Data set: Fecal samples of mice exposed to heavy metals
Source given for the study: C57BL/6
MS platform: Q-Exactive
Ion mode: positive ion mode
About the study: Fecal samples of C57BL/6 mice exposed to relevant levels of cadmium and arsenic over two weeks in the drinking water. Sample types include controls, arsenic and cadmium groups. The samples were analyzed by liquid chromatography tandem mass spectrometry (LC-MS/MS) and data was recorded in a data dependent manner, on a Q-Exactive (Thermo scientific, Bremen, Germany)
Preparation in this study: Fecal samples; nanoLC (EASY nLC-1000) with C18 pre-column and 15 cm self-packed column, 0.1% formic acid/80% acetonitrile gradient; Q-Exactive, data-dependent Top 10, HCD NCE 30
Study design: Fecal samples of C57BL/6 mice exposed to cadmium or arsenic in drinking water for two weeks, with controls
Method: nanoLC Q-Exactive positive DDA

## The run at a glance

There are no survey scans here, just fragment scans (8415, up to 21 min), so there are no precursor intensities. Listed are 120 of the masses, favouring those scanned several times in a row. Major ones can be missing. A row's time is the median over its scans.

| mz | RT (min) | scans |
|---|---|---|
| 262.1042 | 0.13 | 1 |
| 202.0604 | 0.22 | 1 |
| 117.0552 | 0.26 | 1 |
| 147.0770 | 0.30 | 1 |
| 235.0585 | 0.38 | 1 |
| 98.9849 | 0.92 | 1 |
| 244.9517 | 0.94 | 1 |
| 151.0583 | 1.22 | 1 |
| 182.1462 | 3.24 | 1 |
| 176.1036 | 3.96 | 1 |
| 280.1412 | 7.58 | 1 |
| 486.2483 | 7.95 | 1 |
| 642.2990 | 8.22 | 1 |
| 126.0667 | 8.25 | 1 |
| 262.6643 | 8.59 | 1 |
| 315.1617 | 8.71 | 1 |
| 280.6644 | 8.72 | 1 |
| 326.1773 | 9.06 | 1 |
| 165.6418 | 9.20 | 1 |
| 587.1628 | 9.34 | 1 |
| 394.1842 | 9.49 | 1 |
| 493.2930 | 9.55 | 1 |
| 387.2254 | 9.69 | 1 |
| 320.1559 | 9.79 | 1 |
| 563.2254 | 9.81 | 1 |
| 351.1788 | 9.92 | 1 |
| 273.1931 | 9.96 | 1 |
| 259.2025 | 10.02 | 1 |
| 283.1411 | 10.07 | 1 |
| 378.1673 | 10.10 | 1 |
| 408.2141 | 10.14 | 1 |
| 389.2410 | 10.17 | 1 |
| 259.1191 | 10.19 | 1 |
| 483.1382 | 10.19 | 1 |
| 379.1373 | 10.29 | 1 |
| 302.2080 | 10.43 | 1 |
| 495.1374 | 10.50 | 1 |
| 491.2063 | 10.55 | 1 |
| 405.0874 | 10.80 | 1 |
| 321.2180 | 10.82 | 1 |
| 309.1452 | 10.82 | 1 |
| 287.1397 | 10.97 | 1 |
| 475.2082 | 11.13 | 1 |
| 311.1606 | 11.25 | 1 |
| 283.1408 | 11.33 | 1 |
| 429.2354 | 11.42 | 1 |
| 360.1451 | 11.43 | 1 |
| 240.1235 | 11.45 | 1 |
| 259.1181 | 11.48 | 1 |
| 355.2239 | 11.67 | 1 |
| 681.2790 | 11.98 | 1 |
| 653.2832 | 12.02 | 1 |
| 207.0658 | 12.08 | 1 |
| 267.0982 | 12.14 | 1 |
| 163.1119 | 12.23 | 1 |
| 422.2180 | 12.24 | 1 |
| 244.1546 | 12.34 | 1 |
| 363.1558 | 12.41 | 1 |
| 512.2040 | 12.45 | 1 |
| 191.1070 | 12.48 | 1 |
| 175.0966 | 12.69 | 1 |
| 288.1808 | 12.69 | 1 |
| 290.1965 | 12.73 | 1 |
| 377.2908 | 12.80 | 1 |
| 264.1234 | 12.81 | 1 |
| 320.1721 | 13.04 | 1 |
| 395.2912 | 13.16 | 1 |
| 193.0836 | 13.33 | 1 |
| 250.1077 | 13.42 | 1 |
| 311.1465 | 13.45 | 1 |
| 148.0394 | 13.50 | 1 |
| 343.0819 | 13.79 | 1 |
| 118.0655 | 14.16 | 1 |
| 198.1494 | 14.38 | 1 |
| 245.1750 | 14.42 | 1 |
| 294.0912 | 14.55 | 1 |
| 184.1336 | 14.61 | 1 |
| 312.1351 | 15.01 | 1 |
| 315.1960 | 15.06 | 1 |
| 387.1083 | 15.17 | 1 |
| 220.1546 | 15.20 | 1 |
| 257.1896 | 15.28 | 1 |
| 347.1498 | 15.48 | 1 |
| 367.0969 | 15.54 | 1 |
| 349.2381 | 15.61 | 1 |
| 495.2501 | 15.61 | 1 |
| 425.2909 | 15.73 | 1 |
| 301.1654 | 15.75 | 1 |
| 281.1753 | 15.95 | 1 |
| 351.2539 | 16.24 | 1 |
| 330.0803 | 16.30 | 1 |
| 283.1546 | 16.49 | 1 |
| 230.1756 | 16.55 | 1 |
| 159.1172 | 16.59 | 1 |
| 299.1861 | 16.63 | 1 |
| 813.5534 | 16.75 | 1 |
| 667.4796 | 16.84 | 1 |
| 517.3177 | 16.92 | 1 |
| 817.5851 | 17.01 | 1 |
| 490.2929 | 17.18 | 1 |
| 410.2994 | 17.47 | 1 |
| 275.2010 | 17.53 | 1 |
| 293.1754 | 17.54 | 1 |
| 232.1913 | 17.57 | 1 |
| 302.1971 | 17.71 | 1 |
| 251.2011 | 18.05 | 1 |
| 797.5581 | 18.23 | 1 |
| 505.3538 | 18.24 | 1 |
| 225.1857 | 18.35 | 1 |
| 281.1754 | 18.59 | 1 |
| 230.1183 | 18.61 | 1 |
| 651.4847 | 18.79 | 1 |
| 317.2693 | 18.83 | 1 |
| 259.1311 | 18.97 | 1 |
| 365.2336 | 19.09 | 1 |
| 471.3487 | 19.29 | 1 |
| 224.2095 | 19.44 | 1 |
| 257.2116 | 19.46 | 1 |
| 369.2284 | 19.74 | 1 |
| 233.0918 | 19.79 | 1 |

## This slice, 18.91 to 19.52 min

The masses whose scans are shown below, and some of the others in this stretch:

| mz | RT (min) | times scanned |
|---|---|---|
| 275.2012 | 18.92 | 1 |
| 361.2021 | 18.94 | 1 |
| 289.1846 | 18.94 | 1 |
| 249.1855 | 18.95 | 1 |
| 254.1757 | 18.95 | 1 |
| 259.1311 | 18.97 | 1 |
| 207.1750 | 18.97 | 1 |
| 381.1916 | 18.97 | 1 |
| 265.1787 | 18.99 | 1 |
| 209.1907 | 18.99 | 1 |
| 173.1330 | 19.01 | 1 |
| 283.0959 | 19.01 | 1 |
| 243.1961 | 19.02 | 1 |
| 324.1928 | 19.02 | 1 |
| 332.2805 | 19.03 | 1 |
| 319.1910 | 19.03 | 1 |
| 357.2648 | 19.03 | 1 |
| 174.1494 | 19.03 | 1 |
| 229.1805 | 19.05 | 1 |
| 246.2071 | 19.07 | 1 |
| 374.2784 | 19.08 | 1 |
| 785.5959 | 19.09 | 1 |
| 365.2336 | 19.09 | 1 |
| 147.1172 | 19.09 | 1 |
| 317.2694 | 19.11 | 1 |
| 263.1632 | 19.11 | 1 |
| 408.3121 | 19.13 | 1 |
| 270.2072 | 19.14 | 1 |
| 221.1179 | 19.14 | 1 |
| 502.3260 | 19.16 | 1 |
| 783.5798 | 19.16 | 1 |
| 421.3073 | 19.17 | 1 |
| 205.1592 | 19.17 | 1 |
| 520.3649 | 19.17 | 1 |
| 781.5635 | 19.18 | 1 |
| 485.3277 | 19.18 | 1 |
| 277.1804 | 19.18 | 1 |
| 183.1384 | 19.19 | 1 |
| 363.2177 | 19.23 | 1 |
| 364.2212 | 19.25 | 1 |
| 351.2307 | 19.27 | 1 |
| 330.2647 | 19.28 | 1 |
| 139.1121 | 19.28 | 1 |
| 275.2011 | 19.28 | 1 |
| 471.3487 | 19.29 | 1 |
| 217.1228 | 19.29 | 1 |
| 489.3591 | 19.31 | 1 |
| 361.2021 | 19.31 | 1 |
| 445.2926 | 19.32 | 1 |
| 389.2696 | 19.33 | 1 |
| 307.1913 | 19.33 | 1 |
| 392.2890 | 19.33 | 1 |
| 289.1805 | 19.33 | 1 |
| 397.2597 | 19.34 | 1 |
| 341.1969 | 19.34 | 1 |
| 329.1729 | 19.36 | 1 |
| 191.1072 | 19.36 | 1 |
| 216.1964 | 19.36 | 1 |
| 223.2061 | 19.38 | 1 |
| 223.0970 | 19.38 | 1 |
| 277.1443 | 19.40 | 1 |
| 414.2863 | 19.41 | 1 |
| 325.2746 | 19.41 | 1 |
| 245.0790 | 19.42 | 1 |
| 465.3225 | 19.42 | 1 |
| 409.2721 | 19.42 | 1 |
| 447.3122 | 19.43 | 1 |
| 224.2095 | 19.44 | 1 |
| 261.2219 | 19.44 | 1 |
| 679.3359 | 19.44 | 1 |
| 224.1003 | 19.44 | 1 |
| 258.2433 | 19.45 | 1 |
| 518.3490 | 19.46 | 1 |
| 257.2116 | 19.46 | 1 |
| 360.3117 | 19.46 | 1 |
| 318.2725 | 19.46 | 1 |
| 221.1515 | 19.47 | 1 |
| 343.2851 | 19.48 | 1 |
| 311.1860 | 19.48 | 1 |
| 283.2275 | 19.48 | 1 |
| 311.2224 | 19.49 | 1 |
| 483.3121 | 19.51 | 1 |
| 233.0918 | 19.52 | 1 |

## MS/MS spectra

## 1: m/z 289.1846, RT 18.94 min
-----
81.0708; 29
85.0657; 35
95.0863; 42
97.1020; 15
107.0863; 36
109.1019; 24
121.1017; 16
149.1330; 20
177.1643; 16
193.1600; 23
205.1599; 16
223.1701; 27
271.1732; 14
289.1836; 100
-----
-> Tentative formulas, best first: C15H29O3S+ 0.96. If C15H29O3S+: peaks explained: 271.1732 C15H27O2S+, 223.1701 C14H23O2+, 205.1599 C14H21O+, 193.1600 C13H21O+, 177.1643 C13H21+, 149.1330 C11H17+, 121.1017 C9H13+, 109.1019 C8H13+, 107.0863 C8H11+, 97.1020 C7H13+, 95.0863 C7H11+, 85.0657 C5H9O+, 81.0708 C6H9+.

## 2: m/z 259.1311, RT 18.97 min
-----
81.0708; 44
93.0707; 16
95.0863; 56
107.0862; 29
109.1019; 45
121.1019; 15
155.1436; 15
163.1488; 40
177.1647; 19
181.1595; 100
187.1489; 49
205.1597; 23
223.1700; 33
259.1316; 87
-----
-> Composition C14H20NaO3+; not identified further. Another ion of the same compound would help confirm this. Estimated probability 0.98.
Peak assignments: 259.1316 = C14H20NaO3+ precursor; 163.1488 = C12H19+ (C2HNaO3 lost); 155.1436 = C10H19O+ (C4HNaO2 lost); 121.1019 = C9H13+ (C5H7NaO3 lost); 109.1019 = C8H13+ (C6H7NaO3 lost); 107.0862 = C8H11+ (C6H9NaO3 lost); 95.0863 = C7H11+ (C7H9NaO3 lost); 93.0707 = C7H9+ (C7H11NaO3 lost); 81.0708 = C6H9+ (C8H11NaO3 lost)

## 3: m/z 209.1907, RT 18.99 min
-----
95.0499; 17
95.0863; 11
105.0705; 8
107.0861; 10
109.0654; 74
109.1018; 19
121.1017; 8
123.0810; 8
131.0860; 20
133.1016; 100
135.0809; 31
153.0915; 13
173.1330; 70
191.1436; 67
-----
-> Likely formula C14H24O ([M+H]+, ion C14H25O+). Some main peaks are unassigned, so the spectrum may be mixed.

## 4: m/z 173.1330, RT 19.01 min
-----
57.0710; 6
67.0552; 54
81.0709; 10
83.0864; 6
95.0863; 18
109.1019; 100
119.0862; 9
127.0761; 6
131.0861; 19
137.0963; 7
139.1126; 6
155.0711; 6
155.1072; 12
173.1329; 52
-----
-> Composition C13H17+; not identified further. Estimated probability 0.99.
Peak assignments: 173.1329 = C13H17+ precursor; 131.0861 = C10H11+ (C3H6 lost); 119.0862 = C9H11+ (C4H6 lost); 109.1019 = C8H13+ (C5H4 lost); 95.0863 = C7H11+ (C6H6 lost); 83.0864 = C6H11+ (C7H6 lost); 81.0709 = C6H9+ (C7H8 lost); 67.0552 = C5H7+ (C8H10 lost); 57.0710 = C4H9+ (C9H8 lost)

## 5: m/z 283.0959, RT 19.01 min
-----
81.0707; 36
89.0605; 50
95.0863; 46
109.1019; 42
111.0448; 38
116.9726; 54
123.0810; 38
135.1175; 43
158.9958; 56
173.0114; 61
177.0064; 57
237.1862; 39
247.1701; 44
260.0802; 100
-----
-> Fragments with one fitting formula: 123.0810 C8H11O+, 111.0448 C6H7O2+, 109.1019 C8H13+, 95.0863 C7H11+, 89.0605 C4H9O2+, 81.0707 C6H9+.

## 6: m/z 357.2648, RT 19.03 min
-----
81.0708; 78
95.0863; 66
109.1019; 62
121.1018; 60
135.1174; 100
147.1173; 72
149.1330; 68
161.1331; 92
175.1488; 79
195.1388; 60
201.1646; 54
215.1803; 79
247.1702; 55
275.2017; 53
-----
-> Tentative composition C20H37O5+. Estimated probability 0.56.
Peak assignments: 275.2017 = C18H27O2+; 195.1388 = C12H19O2+ (C8H18O3 lost); 175.1488 = C13H19+; 161.1331 = C12H17+; 149.1330 = C11H17+; 147.1173 = C11H15+; 135.1174 = C10H15+; 121.1018 = C9H13+; 109.1019 = C8H13+; 95.0863 = C7H11+; 81.0708 = C6H9+

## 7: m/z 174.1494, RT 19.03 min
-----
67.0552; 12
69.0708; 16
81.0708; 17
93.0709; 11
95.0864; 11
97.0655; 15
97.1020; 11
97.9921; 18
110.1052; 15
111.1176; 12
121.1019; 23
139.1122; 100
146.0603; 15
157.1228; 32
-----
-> Likely formula C9H16O2 ([M+NH4]+, ion C9H20NO2+). Estimated probability 0.95.
Candidates for C9H16O2 [M+NH4]+, with the chance of each: -Nonanolactone, CCCCCC1CCC(=O)O1 (0.14); 3-Methyl-4-octanolide, CCCCC1OC(=O)CC1C (0.11); 6-methyl-6-propyloxan-2-one, CCCC1(C)CCCC(=O)O1 (0.07); 6,6-diethyloxan-2-one, CCC1(CC)CCCC(=O)O1 (0.06); 4-methyl-4-pentyloxetan-2-one, CCCCCC1(C)CC(=O)O1 (0.04); other (0.58)
Peak assignments: 157.1228 = C9H17O2+ (NH3 lost); 139.1122 = C9H15O+ (H2O + NH3 lost); 121.1019 = C9H13+ (2 H2O + NH3 lost); 111.1176 = C8H15+ (CH5NO2 lost); 97.1020 = C7H13+ (C2H7NO2 lost); 97.0655 = C6H9O+; 95.0864 = C7H11+; 93.0709 = C7H9+; 81.0708 = C6H9+; 69.0708 = C5H9+ (C4H11NO2 lost); 67.0552 = C5H7+

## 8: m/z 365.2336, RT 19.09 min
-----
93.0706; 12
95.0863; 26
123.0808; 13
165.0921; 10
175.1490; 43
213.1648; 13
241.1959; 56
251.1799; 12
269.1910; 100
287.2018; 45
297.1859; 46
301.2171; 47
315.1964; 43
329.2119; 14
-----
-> Composition C21H33O5+; not identified further. Estimated probability 0.99.
Peak assignments: 329.2119 = C21H29O3+ (2 H2O lost); 315.1964 = C20H27O3+; 301.2171 = C20H29O2+ (CH2O2 + H2O lost); 297.1859 = C20H25O2+; 287.2018 = C19H27O2+ (C2H6O3 lost); 269.1910 = C19H25O+; 251.1799 = C19H23+; 241.1959 = C18H25+ (C3H8O5 lost); 213.1648 = C16H21+ (C5H12O5 lost); 175.1490 = C13H19+ (C8H14O5 lost); 165.0921 = C10H13O2+; 123.0808 = C8H11O+; 95.0863 = C7H11+; 93.0706 = C7H9+

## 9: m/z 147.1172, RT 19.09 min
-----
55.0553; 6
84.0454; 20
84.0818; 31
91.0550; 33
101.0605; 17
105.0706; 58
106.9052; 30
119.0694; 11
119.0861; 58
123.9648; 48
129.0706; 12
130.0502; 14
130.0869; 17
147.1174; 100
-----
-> Losses from the precursor: C2H4 to 119.0861, C3H6 to 105.0706, C4H8 to 91.0550. Fragments with one fitting formula: 119.0861 C9H11+, 105.0706 C8H9+, 91.0550 C7H7+.

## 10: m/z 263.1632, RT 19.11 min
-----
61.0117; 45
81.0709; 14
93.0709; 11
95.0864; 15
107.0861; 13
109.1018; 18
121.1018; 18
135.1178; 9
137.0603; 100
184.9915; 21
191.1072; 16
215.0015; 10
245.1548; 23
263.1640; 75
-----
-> Likely formula C14H24O3 ([M+Na]+, ion C14H24NaO3+). Another ion of the same compound would help confirm this. Estimated probability 0.79.
Peak assignments: 263.1640 = C14H24NaO3+ precursor; 137.0603 = C8H9O2+; 135.1178 = C10H15+ (C4H9NaO3 lost); 121.1018 = C9H13+ (C5H11NaO3 lost); 109.1018 = C8H13+ (C6H11NaO3 lost); 107.0861 = C8H11+ (C6H13NaO3 lost); 95.0864 = C7H11+ (C7H13NaO3 lost); 93.0709 = C7H9+ (C7H15NaO3 lost); 81.0709 = C6H9+ (C8H15NaO3 lost)

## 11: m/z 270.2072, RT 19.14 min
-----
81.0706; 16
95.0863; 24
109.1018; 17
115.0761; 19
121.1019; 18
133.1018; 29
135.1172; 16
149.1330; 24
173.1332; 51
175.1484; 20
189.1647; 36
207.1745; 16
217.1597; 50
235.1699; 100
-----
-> Composition C15H28NO3+; not identified further. Estimated probability 1.00.
Peak assignments: 235.1699 = C15H23O2+ (H2O + NH3 lost); 217.1597 = C15H21O+ (2 H2O + NH3 lost); 189.1647 = C14H21+; 175.1484 = C13H19+; 173.1332 = C13H17+; 149.1330 = C11H17+ (C4H11NO3 lost); 135.1172 = C10H15+ (C5H13NO3 lost); 133.1018 = C10H13+; 121.1019 = C9H13+ (C6H15NO3 lost); 115.0761 = C6H11O2+ (C9H17NO lost); 109.1018 = C8H13+ (C7H15NO3 lost); 95.0863 = C7H11+ (C8H17NO3 lost); 81.0706 = C6H9+ (C9H19NO3 lost)

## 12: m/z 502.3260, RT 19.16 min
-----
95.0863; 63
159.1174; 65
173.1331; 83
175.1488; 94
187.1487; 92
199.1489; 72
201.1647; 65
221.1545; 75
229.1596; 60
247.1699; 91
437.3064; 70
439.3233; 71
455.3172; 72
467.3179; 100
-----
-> Composition C30H45O6+; not identified further. The selected precursor is its M+1 isotope peak. Estimated probability 0.90.

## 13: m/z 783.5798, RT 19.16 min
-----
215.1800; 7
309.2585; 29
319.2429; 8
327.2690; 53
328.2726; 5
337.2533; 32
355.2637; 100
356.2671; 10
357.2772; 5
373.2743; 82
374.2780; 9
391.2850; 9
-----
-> Tentative composition C48H79O8+. The call may need more than this one scan. Estimated probability 0.61.
Candidates for C48H78O8 [M+H]+, with the chance of each: CC(CCC(=O)O)C1CCC2C3C(O)CC4CC(OC(=O)CCC(C)C5CCC6C7C(O)CC8CC(O)CCC8(C)C7CC(O)C56C)CCC4(C)C3CCC12C (0.20); CC(CCC(=O)OC1CCC2(C)C(C1)CC(O)C1C2CC(O)C2(C)C(C(C)CCC(=O)O)CCC12)C1CCC2C3CCC4CC(O)CCC4(C)C3CC(O)C12C (0.05); CC(CCC(=O)OC1CCC2(C)C(C1)CC(O)C1C2CC(O)C2(C)C(C(C)CCC(=O)O)CCC12)C1CCC2C3C(O)CC4CC(O)CCC4(C)C3CCC12C (0.04); other (0.71)
Peak assignments: 391.2850 = C24H39O4+; 373.2743 = C24H37O3+; 355.2637 = C24H35O2+; 337.2533 = C24H33O+; 327.2690 = C23H35O+; 319.2429 = C24H31+; 309.2585 = C23H33+; 215.1800 = C16H23+

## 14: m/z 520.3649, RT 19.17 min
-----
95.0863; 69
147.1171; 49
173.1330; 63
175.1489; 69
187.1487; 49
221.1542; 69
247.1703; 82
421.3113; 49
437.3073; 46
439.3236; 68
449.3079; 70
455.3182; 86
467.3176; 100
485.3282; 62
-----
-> Tentatively ilexgeninA, CC1CCC2(C(=O)O)CCC3(C)C(=CCC4C5(C)CCC(O)C(C)(C(=O)O)C5CCC43C)C2C1(C)O or a related isomer (C30H46O6, [M+NH4]+). Estimated probability 0.52. Likely class: Prenol lipids.
Peak assignments: 485.3282 = C30H45O5+ (H2O + NH3 lost); 467.3176 = C30H43O4+ (2 H2O + NH3 lost); 455.3182 = C29H43O4+; 449.3079 = C30H41O3+; 439.3236 = C29H43O3+; 437.3073 = C29H41O3+; 421.3113 = C29H41O2+; 247.1703 = C16H23O2+; 221.1542 = C14H21O2+; 187.1487 = C14H19+; 175.1489 = C13H19+; 173.1330 = C13H17+; 147.1171 = C11H15+; 95.0863 = C7H11+

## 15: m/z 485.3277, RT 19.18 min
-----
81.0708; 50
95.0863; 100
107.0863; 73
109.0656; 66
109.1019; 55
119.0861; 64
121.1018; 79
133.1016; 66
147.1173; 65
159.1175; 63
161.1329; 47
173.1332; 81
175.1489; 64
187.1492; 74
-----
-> Elutes with scan 14, and the two masses fit one molecule, C30H46O6, as [M+NH4]+ there and [M+H-H2O]+ here. That would make the ion C30H45O5+.
Peak assignments: 187.1492 = C14H19+; 175.1489 = C13H19+; 173.1332 = C13H17+; 161.1329 = C12H17+; 159.1175 = C12H15+; 147.1173 = C11H15+; 133.1016 = C10H13+; 121.1018 = C9H13+; 119.0861 = C9H11+; 109.1019 = C8H13+; 109.0656 = C7H9O+; 107.0863 = C8H11+; 95.0863 = C7H11+; 81.0708 = C6H9+

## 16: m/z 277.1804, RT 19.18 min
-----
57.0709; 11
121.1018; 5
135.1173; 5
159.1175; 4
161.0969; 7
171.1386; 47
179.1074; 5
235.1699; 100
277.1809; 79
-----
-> Likely formula C17H24O3 ([M+H]+, ion C17H25O3+). Estimated probability 0.72.
Peak assignments: 277.1809 = C17H25O3+ precursor; 235.1699 = C15H23O2+ (C2H2O lost); 179.1074 = C11H15O2+ (C6H10O lost); 171.1386 = C10H19O2+ (C7H6O lost); 161.0969 = C11H13O+ (C6H12O2 lost); 159.1175 = C12H15+ (C5H10O3 lost); 135.1173 = C10H15+ (C7H10O3 lost); 121.1018 = C9H13+ (C8H12O3 lost); 57.0709 = C4H9+

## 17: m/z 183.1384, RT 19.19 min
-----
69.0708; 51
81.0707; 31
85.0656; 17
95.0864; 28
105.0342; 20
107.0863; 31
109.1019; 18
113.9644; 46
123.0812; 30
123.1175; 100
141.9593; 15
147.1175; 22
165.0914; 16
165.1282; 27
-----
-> Likely formula C11H18O2 ([M+H]+, ion C11H19O2+). Estimated probability 0.75.
Candidates for C11H18O2 [M+H]+, with the chance of each: CC1(C)CCCC2(C)OC(=O)CC12 (0.09); 6-(3-hexenyl)tetrahydro-2H-pyran-2-one, CCC=CCCC1CCCC(=O)O1 (0.07); other (0.84)
Peak assignments: 165.1282 = C11H17O+ (H2O lost); 147.1175 = C11H15+ (2 H2O lost); 123.1175 = C9H15+ (C2H4O2 lost); 123.0812 = C8H11O+ (C3H8O lost); 109.1019 = C8H13+ (C3H6O2 lost); 107.0863 = C8H11+ (C3H8O2 lost); 95.0864 = C7H11+ (C4H8O2 lost); 85.0656 = C5H9O+ (C6H10O lost); 81.0707 = C6H9+ (C5H10O2 lost); 69.0708 = C5H9+ (C6H10O2 lost)

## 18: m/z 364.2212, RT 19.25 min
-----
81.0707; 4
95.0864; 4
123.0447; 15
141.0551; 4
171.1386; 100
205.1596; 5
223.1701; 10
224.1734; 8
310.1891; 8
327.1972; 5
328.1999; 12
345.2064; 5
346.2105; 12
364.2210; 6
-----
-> Likely formula C21H30O5 ([M+H]+, ion C21H31O5+). The selected precursor is its M+1 isotope peak. Estimated probability 0.86.

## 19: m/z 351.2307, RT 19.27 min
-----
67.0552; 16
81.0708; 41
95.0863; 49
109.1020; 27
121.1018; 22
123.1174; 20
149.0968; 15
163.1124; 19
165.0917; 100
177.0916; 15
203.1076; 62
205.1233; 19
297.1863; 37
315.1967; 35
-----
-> Fragments with one fitting formula: 163.1124 C11H15O+, 149.0968 C10H13O+, 123.1174 C9H15+, 121.1018 C9H13+, 109.1020 C8H13+, 95.0863 C7H11+, 81.0708 C6H9+, 67.0552 C5H7+. Tentative formulas, best first: C22H32NaO2+ 0.08.

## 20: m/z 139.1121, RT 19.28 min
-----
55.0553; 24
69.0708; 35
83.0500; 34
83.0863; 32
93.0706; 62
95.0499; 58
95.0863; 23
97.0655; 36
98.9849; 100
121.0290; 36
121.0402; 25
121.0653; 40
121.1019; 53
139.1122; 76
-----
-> Likely formula C9H14O ([M+H]+, ion C9H15O+). Estimated probability 0.82.
Candidates for C9H14O [M+H]+, with the chance of each: 2-pentylfuran, CCCCCc1ccco1 (0.04); 3-methylocta-1,4,6-trien-3-ol, C=CC(C)(O)C=CC=CC (0.04); 7-methyloct-6-en-1-yn-3-ol, C#CC(O)CCC=C(C)C (0.04); other (0.88)
Peak assignments: 139.1122 = C9H15O+ precursor; 121.1019 = C9H13+ (H2O lost); 97.0655 = C6H9O+ (C3H6 lost); 95.0863 = C7H11+ (C2H4O lost); 95.0499 = C6H7O+ (C3H8 lost); 93.0706 = C7H9+ (C2H6O lost); 83.0863 = C6H11+ (C3H4O lost); 83.0500 = C5H7O+ (C4H8 lost); 69.0708 = C5H9+ (C4H6O lost); 55.0553 = C4H7+ (C5H8O lost)

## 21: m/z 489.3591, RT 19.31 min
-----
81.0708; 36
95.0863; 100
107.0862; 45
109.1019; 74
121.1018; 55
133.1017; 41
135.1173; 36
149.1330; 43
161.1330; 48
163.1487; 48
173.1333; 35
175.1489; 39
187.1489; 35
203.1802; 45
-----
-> Fragments with one fitting formula: 173.1333 C13H17+, 163.1487 C12H19+, 161.1330 C12H17+, 149.1330 C11H17+, 135.1173 C10H15+, 133.1017 C10H13+, 121.1018 C9H13+, 109.1019 C8H13+, 107.0862 C8H11+, 95.0863 C7H11+, 81.0708 C6H9+.

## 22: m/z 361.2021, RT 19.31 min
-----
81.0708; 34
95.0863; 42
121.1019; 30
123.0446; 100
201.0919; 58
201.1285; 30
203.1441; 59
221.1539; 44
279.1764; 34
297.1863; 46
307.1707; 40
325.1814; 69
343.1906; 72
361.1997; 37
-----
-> Likely formula C21H28O5 ([M+H]+, ion C21H29O5+). Estimated probability 0.87. Likely class: Prenol lipids.
Peak assignments: 361.1997 = C21H29O5+ precursor; 325.1814 = C21H25O3+ (2 H2O lost); 307.1707 = C21H23O2+ (3 H2O lost); 297.1863 = C20H25O2+ (CH2O2 + H2O lost); 279.1764 = C20H23O+; 221.1539 = C14H21O2+ (C7H8O3 lost); 203.1441 = C14H19O+ (C7H10O4 lost); 201.1285 = C14H17O+ (C7H12O4 lost); 201.0919 = C13H13O2+ (C8H16O3 lost); 123.0446 = C7H7O2+; 121.1019 = C9H13+; 95.0863 = C7H11+; 81.0708 = C6H9+

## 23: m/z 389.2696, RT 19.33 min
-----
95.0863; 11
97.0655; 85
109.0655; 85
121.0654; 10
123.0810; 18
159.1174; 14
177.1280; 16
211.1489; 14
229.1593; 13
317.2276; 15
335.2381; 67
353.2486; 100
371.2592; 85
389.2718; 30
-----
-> Tentatively 12beta-Hydroxy-3-oxochol-4-en-24-oic Acid, CC(CCC(=O)O)C1CCC2C3CCC4=CC(=O)CCC4(C)C3CC(O)C12C or a related isomer (C24H36O4, [M+H]+). Estimated probability 0.51. Likely class: Steroids and steroid derivatives.
Candidates for C24H36O4 [M+H]+, with the chance of each: 12beta-Hydroxy-3-oxochol-4-en-24-oic Acid, CC(CCC(=O)O)C1CCC2C3CCC4=CC(=O)CCC4(C)C3CC(O)C12C (0.17); 6beta-Hydroxy-3-oxochol-4-en-24-oic Acid, CC(CCC(=O)O)C1CCC2C3CC(O)C4=CC(=O)CCC4(C)C3CCC12C (0.05); other (0.78)
Peak assignments: 389.2718 = C24H37O4+ precursor; 371.2592 = C24H35O3+ (H2O lost); 353.2486 = C24H33O2+ (2 H2O lost); 335.2381 = C24H31O+ (3 H2O lost); 317.2276 = C24H29+; 229.1593 = C16H21O+ (C8H16O3 lost); 211.1489 = C16H19+ (C8H18O4 lost); 177.1280 = C12H17O+; 159.1174 = C12H15+; 123.0810 = C8H11O+; 121.0654 = C8H9O+; 109.0655 = C7H9O+; 97.0655 = C6H9O+; 95.0863 = C7H11+

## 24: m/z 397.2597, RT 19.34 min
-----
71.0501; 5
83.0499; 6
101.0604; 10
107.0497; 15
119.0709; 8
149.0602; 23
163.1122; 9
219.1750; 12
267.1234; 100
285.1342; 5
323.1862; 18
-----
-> Composition C22H37O6+; not identified further. Estimated probability 0.99.
Peak assignments: 323.1862 = C18H27O5+ (C4H10O lost); 285.1342 = C14H21O6+ (C8H16 lost); 267.1234 = C14H19O5+ (C8H18O lost); 219.1750 = C15H23O+ (C7H14O5 lost); 163.1122 = C11H15O+; 149.0602 = C9H9O2+; 119.0709 = C5H11O3+; 107.0497 = C7H7O+; 101.0604 = C5H9O2+; 83.0499 = C5H7O+; 71.0501 = C4H7O+

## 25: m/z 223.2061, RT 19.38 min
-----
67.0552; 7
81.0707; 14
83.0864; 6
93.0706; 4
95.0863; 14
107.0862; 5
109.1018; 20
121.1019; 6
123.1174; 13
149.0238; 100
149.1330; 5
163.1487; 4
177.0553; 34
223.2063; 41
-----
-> Likely formula C15H26O ([M+H]+, ion C15H27O+). Some main peaks are unassigned, so the spectrum may be mixed.

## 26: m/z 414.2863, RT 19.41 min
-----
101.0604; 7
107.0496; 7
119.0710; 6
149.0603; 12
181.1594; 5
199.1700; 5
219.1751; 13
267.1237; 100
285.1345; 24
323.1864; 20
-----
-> Composition C22H40NO6+; not identified further. Some main peaks are unassigned, so the spectrum may be mixed.

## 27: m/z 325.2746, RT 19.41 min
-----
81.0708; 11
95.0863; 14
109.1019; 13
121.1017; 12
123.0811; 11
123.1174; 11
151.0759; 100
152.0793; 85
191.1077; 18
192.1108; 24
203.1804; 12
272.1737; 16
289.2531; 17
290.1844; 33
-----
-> Likely formula C20H36O3 ([M+H]+, ion C20H37O3+). Some main peaks are unassigned, so the spectrum may be mixed.

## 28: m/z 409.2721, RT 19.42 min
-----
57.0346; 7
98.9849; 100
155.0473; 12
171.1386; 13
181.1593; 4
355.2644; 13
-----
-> Tentative composition C20H42O6P+. Estimated probability 0.58.
Peak assignments: 181.1593 = C12H21O+; 171.1386 = C10H19O2+; 155.0473 = C4H12O4P+; 98.9849 = H4O4P+; 57.0346 = C3H5O+

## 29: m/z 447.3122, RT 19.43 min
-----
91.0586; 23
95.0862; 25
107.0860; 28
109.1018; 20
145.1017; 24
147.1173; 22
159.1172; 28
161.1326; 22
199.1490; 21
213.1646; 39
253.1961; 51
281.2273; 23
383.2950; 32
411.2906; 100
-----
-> Fragments with one fitting formula: 159.1172 C12H15+, 147.1173 C11H15+, 145.1017 C11H13+, 109.1018 C8H13+, 107.0860 C8H11+, 95.0862 C7H11+.

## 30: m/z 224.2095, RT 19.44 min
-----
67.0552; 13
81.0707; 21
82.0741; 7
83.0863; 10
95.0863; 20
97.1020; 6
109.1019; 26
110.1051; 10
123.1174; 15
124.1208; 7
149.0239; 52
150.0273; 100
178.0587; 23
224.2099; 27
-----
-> Composition C15H27O+; not identified further. The selected precursor is its M+1 isotope peak.

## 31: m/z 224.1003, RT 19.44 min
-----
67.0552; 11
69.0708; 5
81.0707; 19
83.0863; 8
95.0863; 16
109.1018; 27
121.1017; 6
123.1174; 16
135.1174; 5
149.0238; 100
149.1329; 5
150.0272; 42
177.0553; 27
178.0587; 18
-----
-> Likely Diethyl phthalate, CCOC(=O)c1ccccc1C(=O)OCC (C12H14O4, [M+H]+). Estimated probability 0.77. Likely class: Benzene and substituted derivatives. The selected precursor is its M+1 isotope peak.

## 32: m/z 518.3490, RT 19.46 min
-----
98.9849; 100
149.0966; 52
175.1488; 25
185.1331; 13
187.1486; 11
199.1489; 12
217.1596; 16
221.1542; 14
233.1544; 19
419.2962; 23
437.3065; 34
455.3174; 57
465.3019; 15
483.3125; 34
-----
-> Likely formula C30H44O6 ([M+NH4]+, ion C30H48NO6+). Estimated probability 0.94.
Peak assignments: 483.3125 = C30H43O5+ (H2O + NH3 lost); 465.3019 = C30H41O4+ (2 H2O + NH3 lost); 455.3174 = C29H43O4+ (CH5NO2 lost); 437.3065 = C29H41O3+; 419.2962 = C29H39O2+; 233.1544 = C15H21O2+; 221.1542 = C14H21O2+; 217.1596 = C15H21O+; 199.1489 = C15H19+; 187.1486 = C14H19+; 185.1331 = C14H17+; 175.1488 = C13H19+; 149.0966 = C10H13O+

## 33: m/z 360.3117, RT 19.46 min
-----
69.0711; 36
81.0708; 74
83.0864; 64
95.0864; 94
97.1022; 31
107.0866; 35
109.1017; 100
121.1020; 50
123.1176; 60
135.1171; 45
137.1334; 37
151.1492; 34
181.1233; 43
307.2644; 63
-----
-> Likely formula C20H38O4 ([M+NH4]+, ion C20H42NO4+). Estimated probability 0.84.
Peak assignments: 307.2644 = C20H35O2+ (2 H2O + NH3 lost); 181.1233 = C11H17O2+; 151.1492 = C11H19+; 137.1334 = C10H17+; 135.1171 = C10H15+; 123.1176 = C9H15+; 121.1020 = C9H13+; 109.1017 = C8H13+; 107.0866 = C8H11+; 97.1022 = C7H13+; 95.0864 = C7H11+; 83.0864 = C6H11+; 81.0708 = C6H9+; 69.0711 = C5H9+

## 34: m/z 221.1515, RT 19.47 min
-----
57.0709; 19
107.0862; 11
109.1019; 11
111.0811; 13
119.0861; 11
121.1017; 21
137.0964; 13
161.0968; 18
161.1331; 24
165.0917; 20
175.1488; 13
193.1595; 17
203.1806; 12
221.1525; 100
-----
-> Composition C12H22NaO2+; not identified further. Estimated probability 0.90.
Peak assignments: 221.1525 = C12H22NaO2+ precursor; 161.1331 = C12H17+; 137.0964 = C9H13O+; 121.1017 = C9H13+; 119.0861 = C9H11+; 111.0811 = C7H11O+ (C5H11NaO lost); 109.1019 = C8H13+ (C4H9NaO2 lost); 107.0862 = C8H11+; 57.0709 = C4H9+ (C8H13NaO2 lost)

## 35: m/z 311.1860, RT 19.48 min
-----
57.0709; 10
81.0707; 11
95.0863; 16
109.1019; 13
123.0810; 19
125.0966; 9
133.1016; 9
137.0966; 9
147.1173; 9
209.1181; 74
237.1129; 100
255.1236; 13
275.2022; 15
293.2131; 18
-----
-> Likely formula C17H26O5 ([M+H]+, ion C17H27O5+). Estimated probability 0.85.
Peak assignments: 255.1236 = C13H19O5+ (C4H8 lost); 237.1129 = C13H17O4+ (C4H10O lost); 209.1181 = C12H17O3+ (C5H10O2 lost); 147.1173 = C11H15+ (C6H12O5 lost); 137.0966 = C9H13O+ (C8H14O4 lost); 133.1016 = C10H13+ (C7H14O5 lost); 125.0966 = C8H13O+ (C9H14O4 lost); 123.0810 = C8H11O+ (C9H16O4 lost); 109.1019 = C8H13+; 95.0863 = C7H11+; 81.0707 = C6H9+; 57.0709 = C4H9+

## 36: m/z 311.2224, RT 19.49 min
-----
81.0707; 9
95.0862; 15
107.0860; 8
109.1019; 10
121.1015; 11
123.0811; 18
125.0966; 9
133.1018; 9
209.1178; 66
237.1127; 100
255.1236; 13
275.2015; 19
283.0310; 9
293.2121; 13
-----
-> Composition C18H31O4+; not identified further. Estimated probability 0.99.
Peak assignments: 293.2121 = C18H29O3+ (H2O lost); 275.2015 = C18H27O2+ (2 H2O lost); 209.1178 = C12H17O3+ (C6H14O lost); 133.1018 = C10H13+ (C8H18O4 lost); 125.0966 = C8H13O+ (C10H18O3 lost); 123.0811 = C8H11O+ (C10H20O3 lost); 121.1015 = C9H13+ (C9H18O4 lost); 109.1019 = C8H13+; 107.0860 = C8H11+; 95.0862 = C7H11+; 81.0707 = C6H9+

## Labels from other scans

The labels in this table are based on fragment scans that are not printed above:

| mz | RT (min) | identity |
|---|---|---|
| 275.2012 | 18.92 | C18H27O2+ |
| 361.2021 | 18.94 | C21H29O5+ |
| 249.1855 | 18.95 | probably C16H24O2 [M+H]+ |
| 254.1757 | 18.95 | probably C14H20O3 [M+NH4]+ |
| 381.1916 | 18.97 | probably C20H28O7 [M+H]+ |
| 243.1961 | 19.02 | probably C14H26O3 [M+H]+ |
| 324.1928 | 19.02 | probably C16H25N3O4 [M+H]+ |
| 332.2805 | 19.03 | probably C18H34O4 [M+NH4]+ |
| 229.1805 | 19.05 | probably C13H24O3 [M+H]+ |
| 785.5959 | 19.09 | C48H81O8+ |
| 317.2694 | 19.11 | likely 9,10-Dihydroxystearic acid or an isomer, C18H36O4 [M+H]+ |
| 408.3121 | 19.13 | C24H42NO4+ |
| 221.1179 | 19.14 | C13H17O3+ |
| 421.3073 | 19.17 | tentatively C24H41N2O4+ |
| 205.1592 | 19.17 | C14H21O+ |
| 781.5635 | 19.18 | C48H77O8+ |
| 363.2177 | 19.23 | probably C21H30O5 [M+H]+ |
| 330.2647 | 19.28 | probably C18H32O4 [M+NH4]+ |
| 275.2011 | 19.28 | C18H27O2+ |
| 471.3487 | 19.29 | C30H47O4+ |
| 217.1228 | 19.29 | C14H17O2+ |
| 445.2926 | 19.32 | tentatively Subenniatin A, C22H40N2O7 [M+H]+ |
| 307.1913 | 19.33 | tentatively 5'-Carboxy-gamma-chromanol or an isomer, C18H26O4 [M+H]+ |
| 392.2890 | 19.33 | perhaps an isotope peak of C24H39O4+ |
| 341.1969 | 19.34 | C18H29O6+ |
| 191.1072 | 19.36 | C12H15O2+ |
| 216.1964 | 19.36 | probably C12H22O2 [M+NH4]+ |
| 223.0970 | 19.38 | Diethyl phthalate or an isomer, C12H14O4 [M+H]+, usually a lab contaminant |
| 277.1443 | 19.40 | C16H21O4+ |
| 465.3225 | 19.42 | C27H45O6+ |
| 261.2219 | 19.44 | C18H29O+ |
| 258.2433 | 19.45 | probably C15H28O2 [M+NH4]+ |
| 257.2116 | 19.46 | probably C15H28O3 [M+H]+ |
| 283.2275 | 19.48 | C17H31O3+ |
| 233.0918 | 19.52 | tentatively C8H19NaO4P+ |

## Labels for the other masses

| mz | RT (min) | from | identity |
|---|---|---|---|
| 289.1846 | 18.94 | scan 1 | not assigned |
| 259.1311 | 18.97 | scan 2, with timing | probably [M+Na]+ of the molecule that gives 254.1757 (C14H20O3) |
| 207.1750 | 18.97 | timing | probably [M+H-2H2O]+ of the molecule that gives 243.1961 (C14H26O3) |
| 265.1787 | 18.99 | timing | probably [M+Na]+ of the molecule that gives 243.1961 (C14H26O3) |
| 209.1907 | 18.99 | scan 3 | probably C14H24O [M+H]+ (the spectrum may be mixed) |
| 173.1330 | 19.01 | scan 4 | C13H17+ |
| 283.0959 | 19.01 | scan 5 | not assigned |
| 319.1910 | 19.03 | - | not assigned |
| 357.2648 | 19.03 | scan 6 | tentatively C20H37O5+ |
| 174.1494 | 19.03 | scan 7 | probably C9H16O2 [M+NH4]+ |
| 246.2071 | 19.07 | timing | probably [M+NH4]+ of the molecule that gives 229.1805 (C13H24O3) |
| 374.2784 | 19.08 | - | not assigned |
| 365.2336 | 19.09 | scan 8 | C21H33O5+ |
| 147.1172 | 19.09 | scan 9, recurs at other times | not assigned (perhaps background, or a peak's tail) |
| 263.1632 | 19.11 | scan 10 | probably C14H24O3 [M+Na]+ |
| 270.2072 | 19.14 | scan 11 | C15H28NO3+ |
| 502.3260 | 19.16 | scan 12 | perhaps an isotope peak of C30H45O6+ |
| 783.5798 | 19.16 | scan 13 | tentatively C48H79O8+ |
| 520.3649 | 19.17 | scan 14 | tentatively ilexgeninA or an isomer, C30H46O6 [M+NH4]+ |
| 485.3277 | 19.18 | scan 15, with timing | probably [M+H-H2O]+ of the molecule that gives 520.3649 (tentatively ilexgeninA or an isomer) |
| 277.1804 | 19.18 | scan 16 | probably C17H24O3 [M+H]+ |
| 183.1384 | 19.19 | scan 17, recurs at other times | probably C11H18O2 [M+H]+ (perhaps background, or a peak's tail) |
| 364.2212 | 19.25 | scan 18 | perhaps an isotope peak of C21H31O5+ |
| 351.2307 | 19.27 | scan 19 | not assigned |
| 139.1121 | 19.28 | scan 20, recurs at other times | probably C9H14O [M+H]+ (perhaps background, or a peak's tail) |
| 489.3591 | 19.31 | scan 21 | not assigned |
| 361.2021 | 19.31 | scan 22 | probably C21H28O5 [M+H]+ |
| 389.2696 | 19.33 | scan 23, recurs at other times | tentatively 12beta-Hydroxy-3-oxochol-4-en-24-oic Acid or an isomer, C24H36O4 [M+H]+ (perhaps background, or a peak's tail) |
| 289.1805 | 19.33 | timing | probably [M+H-H2O]+ of the molecule that gives 307.1913 (tentatively 5'-Carboxy-gamma-chromanol or an isomer) |
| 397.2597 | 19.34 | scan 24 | C22H37O6+ |
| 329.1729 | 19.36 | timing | probably [M+Na]+ of the molecule that gives 307.1913 (tentatively 5'-Carboxy-gamma-chromanol or an isomer) |
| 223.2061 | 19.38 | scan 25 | probably C15H26O [M+H]+ (the spectrum may be mixed) |
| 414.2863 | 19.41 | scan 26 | probably C22H40NO6+ (the spectrum may be mixed) |
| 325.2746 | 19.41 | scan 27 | probably C20H36O3 [M+H]+ (the spectrum may be mixed) |
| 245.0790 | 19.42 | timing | probably [M+Na]+ of the molecule that gives 223.0970 (Diethyl phthalate or an isomer), usually a lab contaminant |
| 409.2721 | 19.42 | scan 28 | tentatively C20H42O6P+ |
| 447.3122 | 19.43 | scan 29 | not assigned |
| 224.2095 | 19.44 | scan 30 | perhaps an isotope peak of C15H27O+ |
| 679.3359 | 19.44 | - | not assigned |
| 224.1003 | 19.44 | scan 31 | perhaps an isotope peak of C12H15O4+ |
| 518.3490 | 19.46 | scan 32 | probably C30H44O6 [M+NH4]+ |
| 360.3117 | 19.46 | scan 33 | probably C20H38O4 [M+NH4]+ |
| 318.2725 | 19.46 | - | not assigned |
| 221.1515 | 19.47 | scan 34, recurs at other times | C12H22NaO2+ (perhaps background, or a peak's tail) |
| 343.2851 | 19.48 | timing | probably [M+H]+ of the molecule that gives 360.3117 (C20H38O4) |
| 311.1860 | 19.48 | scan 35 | probably C17H26O5 [M+H]+ |
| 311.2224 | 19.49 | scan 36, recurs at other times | C18H31O4+ (perhaps background, or a peak's tail) |
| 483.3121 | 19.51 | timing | probably [M+H-H2O]+ of the molecule that gives 518.3490 (C30H44O6) |

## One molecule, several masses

- At 18.95 min, 2 masses probably come from one molecule, C14H20O3: 254.1757 [M+NH4]+ and 259.1311 [M+Na]+.
- At 19.02 min, 3 masses probably come from one molecule, C14H26O3: 243.1961 [M+H]+, 265.1787 [M+Na]+ and 207.1750 [M+H-2H2O]+.
- At 19.05 min, 2 masses probably come from one molecule, C13H24O3: 229.1805 [M+H]+ and 246.2071 [M+NH4]+.
- At 19.17 min, 2 masses probably come from one molecule, tentatively ilexgeninA or an isomer (C30H46O6): 520.3649 [M+NH4]+ and 485.3277 [M+H-H2O]+.
- At 19.33 min, 3 masses probably come from one molecule, tentatively 5'-Carboxy-gamma-chromanol or an isomer (C18H26O4): 307.1913 [M+H]+, 329.1729 [M+Na]+ and 289.1805 [M+H-H2O]+.
- At 19.38 min, 2 masses probably come from one molecule, Diethyl phthalate or an isomer (C12H14O4), usually a lab contaminant: 223.0970 [M+H]+ and 245.0790 [M+Na]+.
- At 19.46 min, 2 masses probably come from one molecule, C30H44O6: 518.3490 [M+NH4]+ and 483.3121 [M+H-H2O]+.
- At 19.46 min, 2 masses probably come from one molecule, C20H38O4: 360.3117 [M+NH4]+ and 343.2851 [M+H]+.